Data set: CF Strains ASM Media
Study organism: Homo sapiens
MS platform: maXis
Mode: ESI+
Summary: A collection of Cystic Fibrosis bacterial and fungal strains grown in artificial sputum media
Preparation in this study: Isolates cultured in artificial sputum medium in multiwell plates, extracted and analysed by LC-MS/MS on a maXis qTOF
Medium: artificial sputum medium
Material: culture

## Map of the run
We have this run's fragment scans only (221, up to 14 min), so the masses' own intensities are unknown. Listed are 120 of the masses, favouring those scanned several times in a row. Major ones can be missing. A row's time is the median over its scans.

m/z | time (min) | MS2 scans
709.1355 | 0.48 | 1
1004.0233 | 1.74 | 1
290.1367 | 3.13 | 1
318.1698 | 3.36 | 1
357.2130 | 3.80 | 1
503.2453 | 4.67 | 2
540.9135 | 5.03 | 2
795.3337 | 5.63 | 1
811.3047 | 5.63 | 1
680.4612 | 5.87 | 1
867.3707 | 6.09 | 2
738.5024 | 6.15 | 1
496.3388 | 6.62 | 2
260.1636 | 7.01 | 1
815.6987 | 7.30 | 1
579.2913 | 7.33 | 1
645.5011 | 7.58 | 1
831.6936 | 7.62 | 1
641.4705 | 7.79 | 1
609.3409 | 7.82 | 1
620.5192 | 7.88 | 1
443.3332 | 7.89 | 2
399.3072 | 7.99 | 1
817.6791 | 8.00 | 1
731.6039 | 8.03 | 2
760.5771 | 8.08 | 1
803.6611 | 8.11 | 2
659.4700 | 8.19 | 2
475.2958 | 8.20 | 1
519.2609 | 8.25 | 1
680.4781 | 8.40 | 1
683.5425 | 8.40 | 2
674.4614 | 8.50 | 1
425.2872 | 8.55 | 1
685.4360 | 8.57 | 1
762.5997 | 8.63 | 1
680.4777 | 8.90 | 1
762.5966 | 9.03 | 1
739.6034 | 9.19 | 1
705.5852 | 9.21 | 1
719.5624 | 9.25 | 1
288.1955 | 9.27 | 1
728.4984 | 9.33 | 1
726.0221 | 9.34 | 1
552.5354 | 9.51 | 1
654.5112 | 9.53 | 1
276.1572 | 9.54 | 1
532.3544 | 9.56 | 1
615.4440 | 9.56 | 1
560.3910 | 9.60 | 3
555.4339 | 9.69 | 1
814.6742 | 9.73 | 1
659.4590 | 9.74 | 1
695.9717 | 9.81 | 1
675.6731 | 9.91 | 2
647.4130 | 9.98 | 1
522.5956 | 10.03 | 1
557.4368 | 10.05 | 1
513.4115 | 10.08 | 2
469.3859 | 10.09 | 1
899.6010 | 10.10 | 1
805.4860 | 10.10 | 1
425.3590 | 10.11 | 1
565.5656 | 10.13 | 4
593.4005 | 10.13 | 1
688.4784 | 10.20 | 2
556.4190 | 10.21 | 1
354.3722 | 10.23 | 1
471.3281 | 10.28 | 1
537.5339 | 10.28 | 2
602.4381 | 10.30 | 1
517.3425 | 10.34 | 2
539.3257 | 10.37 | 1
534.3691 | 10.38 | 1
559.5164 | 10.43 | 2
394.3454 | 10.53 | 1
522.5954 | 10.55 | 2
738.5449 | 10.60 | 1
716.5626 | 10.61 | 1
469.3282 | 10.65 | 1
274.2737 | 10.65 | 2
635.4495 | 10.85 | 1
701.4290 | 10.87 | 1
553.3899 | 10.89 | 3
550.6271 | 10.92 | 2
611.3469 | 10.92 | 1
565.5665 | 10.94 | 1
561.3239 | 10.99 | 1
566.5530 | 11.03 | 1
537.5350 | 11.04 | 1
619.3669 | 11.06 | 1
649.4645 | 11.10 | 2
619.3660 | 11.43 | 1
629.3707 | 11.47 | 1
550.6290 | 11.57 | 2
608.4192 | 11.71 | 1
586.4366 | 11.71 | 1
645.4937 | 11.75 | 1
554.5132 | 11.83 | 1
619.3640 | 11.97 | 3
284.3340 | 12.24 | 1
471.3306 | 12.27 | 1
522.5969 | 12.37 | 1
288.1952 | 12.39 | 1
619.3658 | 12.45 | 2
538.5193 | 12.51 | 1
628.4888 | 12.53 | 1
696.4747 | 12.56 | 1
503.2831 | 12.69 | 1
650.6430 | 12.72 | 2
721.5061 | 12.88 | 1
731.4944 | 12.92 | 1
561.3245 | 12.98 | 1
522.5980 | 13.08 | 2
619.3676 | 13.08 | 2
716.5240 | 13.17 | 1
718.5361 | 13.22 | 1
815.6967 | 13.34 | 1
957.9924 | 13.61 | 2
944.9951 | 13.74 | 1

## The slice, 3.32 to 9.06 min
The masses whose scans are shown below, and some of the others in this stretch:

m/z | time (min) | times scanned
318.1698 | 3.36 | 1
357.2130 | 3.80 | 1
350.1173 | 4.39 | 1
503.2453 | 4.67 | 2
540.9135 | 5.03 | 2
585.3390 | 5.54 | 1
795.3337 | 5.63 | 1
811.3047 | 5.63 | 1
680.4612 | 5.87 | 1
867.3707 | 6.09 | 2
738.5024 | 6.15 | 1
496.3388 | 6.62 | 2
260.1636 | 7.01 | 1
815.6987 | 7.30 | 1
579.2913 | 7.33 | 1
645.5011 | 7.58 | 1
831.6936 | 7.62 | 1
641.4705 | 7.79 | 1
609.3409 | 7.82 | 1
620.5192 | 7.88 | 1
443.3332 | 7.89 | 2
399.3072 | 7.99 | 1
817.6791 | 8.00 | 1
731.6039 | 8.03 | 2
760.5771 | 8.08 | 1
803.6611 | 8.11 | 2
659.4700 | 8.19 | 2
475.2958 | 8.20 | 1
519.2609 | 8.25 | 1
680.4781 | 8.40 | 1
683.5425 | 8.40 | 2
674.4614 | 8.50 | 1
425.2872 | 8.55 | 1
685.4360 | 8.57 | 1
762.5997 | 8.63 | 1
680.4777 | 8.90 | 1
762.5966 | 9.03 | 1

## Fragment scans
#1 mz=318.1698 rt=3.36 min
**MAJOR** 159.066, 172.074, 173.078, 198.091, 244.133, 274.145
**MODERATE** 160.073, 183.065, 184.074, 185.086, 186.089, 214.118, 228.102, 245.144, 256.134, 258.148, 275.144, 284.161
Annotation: Ion formula C18H24NO4+; adduct and structure open. (p = 0.98).
Assigned peaks: 159.066 C7H11O4+; 183.065 C9H11O4+; 198.091 C13H12NO+; 228.102 C14H14NO2+; 244.133 C15H18NO2+; 256.134 C16H18NO2+; 258.148 C16H20NO2+; 274.145 C16H20NO3+

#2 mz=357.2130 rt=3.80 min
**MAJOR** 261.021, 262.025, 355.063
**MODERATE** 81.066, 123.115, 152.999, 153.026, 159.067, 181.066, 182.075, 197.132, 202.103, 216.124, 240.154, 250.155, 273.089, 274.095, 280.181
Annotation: Tentative composition C16H29N4O5+. This spectrum alone may not be enough to confirm it. Much of the strong signal is not assigned to this ion.

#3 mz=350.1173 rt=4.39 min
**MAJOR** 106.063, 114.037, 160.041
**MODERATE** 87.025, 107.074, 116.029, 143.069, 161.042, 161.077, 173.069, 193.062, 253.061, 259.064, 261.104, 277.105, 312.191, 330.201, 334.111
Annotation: Tentative composition C16H20N3O4S+. (p = 0.69).
Assigned peaks: 87.025 C4H7S+; 114.037 C5H8NS+; 193.062 C9H9N2O3+; 253.061 C14H9N2O3+; 261.104 C14H17N2OS+

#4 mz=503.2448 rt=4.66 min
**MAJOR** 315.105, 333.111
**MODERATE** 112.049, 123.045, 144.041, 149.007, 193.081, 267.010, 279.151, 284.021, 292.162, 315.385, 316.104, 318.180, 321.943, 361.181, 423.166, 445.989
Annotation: Low-mass fragments fit 112.049 C4H6N3O+.

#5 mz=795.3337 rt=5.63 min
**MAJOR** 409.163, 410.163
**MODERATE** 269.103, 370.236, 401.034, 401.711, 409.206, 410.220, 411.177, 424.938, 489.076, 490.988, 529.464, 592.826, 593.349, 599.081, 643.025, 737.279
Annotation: Tentative composition C44H52NaO12+. This ion alone may not settle the call. (p = 0.68).
Assigned peaks: 269.103 C13H17O6+; 489.076 C24H18NaO10+

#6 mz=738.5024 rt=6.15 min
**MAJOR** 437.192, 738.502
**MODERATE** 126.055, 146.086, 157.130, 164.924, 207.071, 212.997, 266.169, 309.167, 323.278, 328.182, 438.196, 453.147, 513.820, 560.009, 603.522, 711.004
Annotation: Tentative composition C41H73NO8P+. This scan alone may not settle the call.

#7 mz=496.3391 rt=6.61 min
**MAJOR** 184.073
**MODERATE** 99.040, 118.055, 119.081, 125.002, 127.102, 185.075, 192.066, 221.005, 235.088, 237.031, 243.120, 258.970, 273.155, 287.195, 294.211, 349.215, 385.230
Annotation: Ion formula C24H51NO7P+; adduct and structure open. (p = 0.97).
Assigned peaks: 184.073 C5H15NO4P+; 192.066 C10H10NO3+; 349.215 C17H34O5P+

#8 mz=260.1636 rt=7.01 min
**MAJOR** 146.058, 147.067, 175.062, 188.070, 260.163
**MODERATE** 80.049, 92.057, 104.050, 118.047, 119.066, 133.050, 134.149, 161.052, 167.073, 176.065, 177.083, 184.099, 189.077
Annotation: Ion formula C16H22NO2+; adduct and structure open. This scan alone may not settle the call.

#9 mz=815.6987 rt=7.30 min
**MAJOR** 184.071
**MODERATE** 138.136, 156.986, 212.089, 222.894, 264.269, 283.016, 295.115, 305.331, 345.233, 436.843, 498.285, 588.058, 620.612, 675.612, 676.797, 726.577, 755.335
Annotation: Tentative composition C47H96N2O6P+.

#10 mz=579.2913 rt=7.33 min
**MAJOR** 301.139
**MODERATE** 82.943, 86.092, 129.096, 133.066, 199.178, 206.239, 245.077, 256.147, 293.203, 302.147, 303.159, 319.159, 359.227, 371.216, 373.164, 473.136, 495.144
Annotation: Tentative composition C32H44NaO8+. This scan alone may not settle the call. (p = 0.69).
Assigned peaks: 245.077 C12H14NaO4+; 301.139 C16H22NaO4+

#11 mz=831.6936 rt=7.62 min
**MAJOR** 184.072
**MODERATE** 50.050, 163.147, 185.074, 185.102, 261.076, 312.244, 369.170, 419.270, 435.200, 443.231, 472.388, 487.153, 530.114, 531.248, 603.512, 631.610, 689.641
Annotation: Tentatively the lipid SM 42:0;O4 (C47H97N2O8P, [M+H-H2O]+).

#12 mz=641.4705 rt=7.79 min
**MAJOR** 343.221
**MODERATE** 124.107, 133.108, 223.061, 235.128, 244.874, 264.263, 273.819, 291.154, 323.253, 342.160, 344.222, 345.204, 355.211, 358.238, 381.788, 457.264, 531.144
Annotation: Tentative composition C38H66NaO6+. This scan alone may not settle the call.

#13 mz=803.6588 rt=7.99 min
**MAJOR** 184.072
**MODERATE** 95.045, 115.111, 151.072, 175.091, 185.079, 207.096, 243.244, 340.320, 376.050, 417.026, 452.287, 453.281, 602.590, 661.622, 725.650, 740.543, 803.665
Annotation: Tentative composition C45H92N2O7P+.
Assigned peaks: 115.111 C7H15O+; 151.072 C4H11N2O4+; 184.072 C5H15NO4P+; 243.244 C14H31N2O+; 340.320 C21H42NO2+; 602.590 C40H76NO2+; 803.665 C45H92N2O7P+ precursor

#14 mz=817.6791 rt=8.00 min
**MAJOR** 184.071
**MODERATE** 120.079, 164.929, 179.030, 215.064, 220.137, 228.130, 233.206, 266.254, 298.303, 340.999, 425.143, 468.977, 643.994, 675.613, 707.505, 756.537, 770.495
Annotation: Tentative composition C46H94N2O7P+.

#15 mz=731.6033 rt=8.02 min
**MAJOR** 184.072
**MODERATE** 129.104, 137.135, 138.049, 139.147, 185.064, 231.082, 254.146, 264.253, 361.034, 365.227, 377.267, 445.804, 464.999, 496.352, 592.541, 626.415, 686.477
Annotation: Fragments are those of a sphingomyelin. Mass fits SM 36:1;O2, C41H83N2O6P, as [M+H]+. Sum composition; the individual chains are not resolved.
Assigned peaks: 139.147 C10H19+; 184.072 C5H15NO4P+; 592.541 C34H75NO4P+

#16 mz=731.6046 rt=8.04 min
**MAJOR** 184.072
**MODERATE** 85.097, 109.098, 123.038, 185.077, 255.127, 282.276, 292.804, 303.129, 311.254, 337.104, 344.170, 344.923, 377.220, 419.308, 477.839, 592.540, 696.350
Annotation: [M+H]+ of SM 36:1;O2, C41H83N2O6P (rule-based lipid annotation). Sum composition; the individual chains are not resolved.
Assigned peaks: 184.072 C5H15NO4P+; 592.540 C34H75NO4P+

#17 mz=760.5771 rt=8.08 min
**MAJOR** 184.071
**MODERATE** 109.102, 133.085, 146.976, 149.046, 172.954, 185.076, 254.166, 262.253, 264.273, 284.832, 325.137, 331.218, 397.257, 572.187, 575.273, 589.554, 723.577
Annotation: Tentative composition C42H81NO8P+. The selected precursor is its M+2 isotope peak.

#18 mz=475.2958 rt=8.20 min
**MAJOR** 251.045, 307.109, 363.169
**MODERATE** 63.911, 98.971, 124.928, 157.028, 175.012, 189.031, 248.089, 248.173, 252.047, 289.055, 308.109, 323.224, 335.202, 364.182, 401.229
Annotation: Tentative composition C28H44O4P+. (p = 0.58). Likely class: Organic phosphoric acids and derivatives.
Possible structures for C28H43O4P [M+H]+ (probability): CC(C)(C)CC(C)(C)c1ccc(OP(=O)(O)Oc2ccc(C(C)(C)CC(C)(C)C)cc2)cc1 20%; bis(4-tert-butylphenyl) 2-ethylhexyl phosphate, CCCCC(CC)COP(=O)(Oc1ccc(C(C)(C)C)cc1)Oc1ccc(C(C)(C)C)cc1 18%; bis(2,4-ditert-butylphenyl) hydrogen phosphate, CC(C)(C)c1ccc(OP(=O)(O)Oc2ccc(C(C)(C)C)cc2C(C)(C)C)c(C(C)(C)C)c1 5%; bis(4-octylphenyl) hydrogen phosphate, CCCCCCCCc1ccc(OP(=O)(O)Oc2ccc(CCCCCCCC)cc2)cc1 4%; something else 53%
Assigned peaks: 189.031 C7H10O4P+; 251.045 C12H12O4P+; 307.109 C16H20O4P+; 363.169 C20H28O4P+

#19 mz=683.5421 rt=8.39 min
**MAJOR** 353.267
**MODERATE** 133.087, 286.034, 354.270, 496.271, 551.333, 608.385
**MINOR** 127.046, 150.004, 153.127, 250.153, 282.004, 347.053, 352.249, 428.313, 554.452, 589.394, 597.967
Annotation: Ion formula C38H76NaO8+; adduct and structure open. This scan alone may not settle the call. (p = 0.97).
Assigned peaks: 153.127 C10H17O+

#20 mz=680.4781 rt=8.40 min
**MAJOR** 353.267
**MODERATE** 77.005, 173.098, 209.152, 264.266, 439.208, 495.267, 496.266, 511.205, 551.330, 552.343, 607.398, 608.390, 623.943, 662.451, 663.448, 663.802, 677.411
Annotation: Tentative composition C42H67NO4P+. This scan alone may not settle the call.

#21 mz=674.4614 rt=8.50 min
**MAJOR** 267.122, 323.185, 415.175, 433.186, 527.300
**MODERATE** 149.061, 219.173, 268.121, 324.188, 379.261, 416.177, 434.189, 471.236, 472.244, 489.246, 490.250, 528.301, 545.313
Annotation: [M+NH4]+ of C39H60O8, probably CC(C)(C)c1cc(CCC(=O)OCC(CO)(CO)COC(=O)CCc2cc(C(C)(C)C)c(O)c(C(C)(C)C)c2)cc(C(C)(C)C)c1O. (p = 0.76).
Possible structures for C39H60O8 [M+NH4]+ (probability): CC(C)(C)c1cc(CCC(=O)OCC(CO)(CO)COC(=O)CCc2cc(C(C)(C)C)c(O)c(C(C)(C)C)c2)cc(C(C)(C)C)c1O 76%; something else 24%
Assigned peaks: 219.173 C15H23O+ (*Cc1cc(C(C)(C)C)c(O)c(C(C)(C)C)c1); 267.122 C14H19O5+; 323.185 C18H27O5+; 379.261 C26H35O2+; 433.186 C23H29O8+; 489.246 C27H37O8+; 545.313 C31H45O8+

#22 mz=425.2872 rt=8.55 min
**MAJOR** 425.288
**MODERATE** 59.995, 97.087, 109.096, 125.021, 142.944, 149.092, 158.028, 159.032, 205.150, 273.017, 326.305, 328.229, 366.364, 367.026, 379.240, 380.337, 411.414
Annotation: Tentative composition C22H42NaO6+. This ion alone may not settle the call.

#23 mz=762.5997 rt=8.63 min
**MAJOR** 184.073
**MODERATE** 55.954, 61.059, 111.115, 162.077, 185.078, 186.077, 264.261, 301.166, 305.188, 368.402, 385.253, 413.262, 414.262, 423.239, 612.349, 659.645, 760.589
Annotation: Fragments are those of a phosphatidylcholine. Mass fits PC 34:0, C42H84NO8P, as [M+H]+.
Assigned peaks: 162.077 C6H12NO4+; 184.073 C5H15NO4P+

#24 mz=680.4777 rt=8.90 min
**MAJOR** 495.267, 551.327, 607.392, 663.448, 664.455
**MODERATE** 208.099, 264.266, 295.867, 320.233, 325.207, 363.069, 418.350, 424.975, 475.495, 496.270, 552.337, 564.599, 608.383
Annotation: Tentative composition C42H67NO4P+. (p = 0.58).
Assigned peaks: 320.233 C16H35NO3P+; 418.350 C30H44N+; 495.267 C30H40O4P+; 551.327 C34H48O4P+; 607.392 C38H56O4P+; 608.383 C37H55NO4P+; 664.455 C41H63NO4P+

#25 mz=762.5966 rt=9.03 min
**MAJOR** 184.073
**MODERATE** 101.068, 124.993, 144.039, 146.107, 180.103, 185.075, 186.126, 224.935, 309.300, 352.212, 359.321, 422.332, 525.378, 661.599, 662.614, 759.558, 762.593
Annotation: Lipid: PC 34:0 (C42H84NO8P, [M+H]+). Sum composition; the individual chains are not resolved.
Assigned peaks: 180.103 C10H14NO2+; 184.073 C5H15NO4P+; 352.212 C19H30NO5+; 662.614 C42H80NO4+; 762.593 C42H85NO8P+ precursor

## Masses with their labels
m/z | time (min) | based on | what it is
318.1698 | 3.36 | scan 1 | C18H24NO4+
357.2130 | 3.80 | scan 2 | tentatively C16H29N4O5+ (the spectrum may be mixed)
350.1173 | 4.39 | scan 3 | tentatively C16H20N3O4S+
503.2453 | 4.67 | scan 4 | unlabelled
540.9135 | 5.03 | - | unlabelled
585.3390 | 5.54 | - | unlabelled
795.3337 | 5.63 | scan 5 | tentatively C44H52NaO12+
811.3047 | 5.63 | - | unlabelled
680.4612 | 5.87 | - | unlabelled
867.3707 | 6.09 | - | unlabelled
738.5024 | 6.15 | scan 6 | tentatively C41H73NO8P+
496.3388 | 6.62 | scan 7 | C24H51NO7P+
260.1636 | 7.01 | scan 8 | probably C16H22NO2+
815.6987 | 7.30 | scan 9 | tentatively C47H96N2O6P+
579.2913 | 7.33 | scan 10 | tentatively C32H44NaO8+
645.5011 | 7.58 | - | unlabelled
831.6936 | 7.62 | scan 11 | tentatively SM 42:0;O4, C47H97N2O8P [M+H-H2O]+
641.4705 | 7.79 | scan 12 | tentatively C38H66NaO6+
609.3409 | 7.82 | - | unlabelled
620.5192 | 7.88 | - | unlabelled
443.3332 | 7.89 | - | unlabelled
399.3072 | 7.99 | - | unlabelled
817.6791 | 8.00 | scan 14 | tentatively C46H94N2O7P+
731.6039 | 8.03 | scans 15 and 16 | SM 36:1;O2, C41H83N2O6P [M+H]+
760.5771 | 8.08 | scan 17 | perhaps an isotope peak of C42H81NO8P+
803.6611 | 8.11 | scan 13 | tentatively C45H92N2O7P+
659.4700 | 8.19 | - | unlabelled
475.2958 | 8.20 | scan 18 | tentatively C28H44O4P+
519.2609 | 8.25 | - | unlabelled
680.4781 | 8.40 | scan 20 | tentatively C42H67NO4P+
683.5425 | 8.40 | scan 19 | probably C38H76NaO8+
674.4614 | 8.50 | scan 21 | likely CC(C)(C)c1cc(CCC(=O)OCC(CO)(CO)COC(=O)CCc2cc(C(C)(C)C)c(O)c(C(C)(C)C)c2)cc(C(C)(C)C)c1O, C39H60O8 [M+NH4]+, usually a lab contaminant
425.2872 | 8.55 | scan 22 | tentatively C22H42NaO6+
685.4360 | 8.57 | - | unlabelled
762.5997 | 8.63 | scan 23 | PC 34:0, C42H84NO8P [M+H]+
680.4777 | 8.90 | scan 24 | tentatively C42H67NO4P+
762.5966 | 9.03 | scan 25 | PC 34:0, C42H84NO8P [M+H]+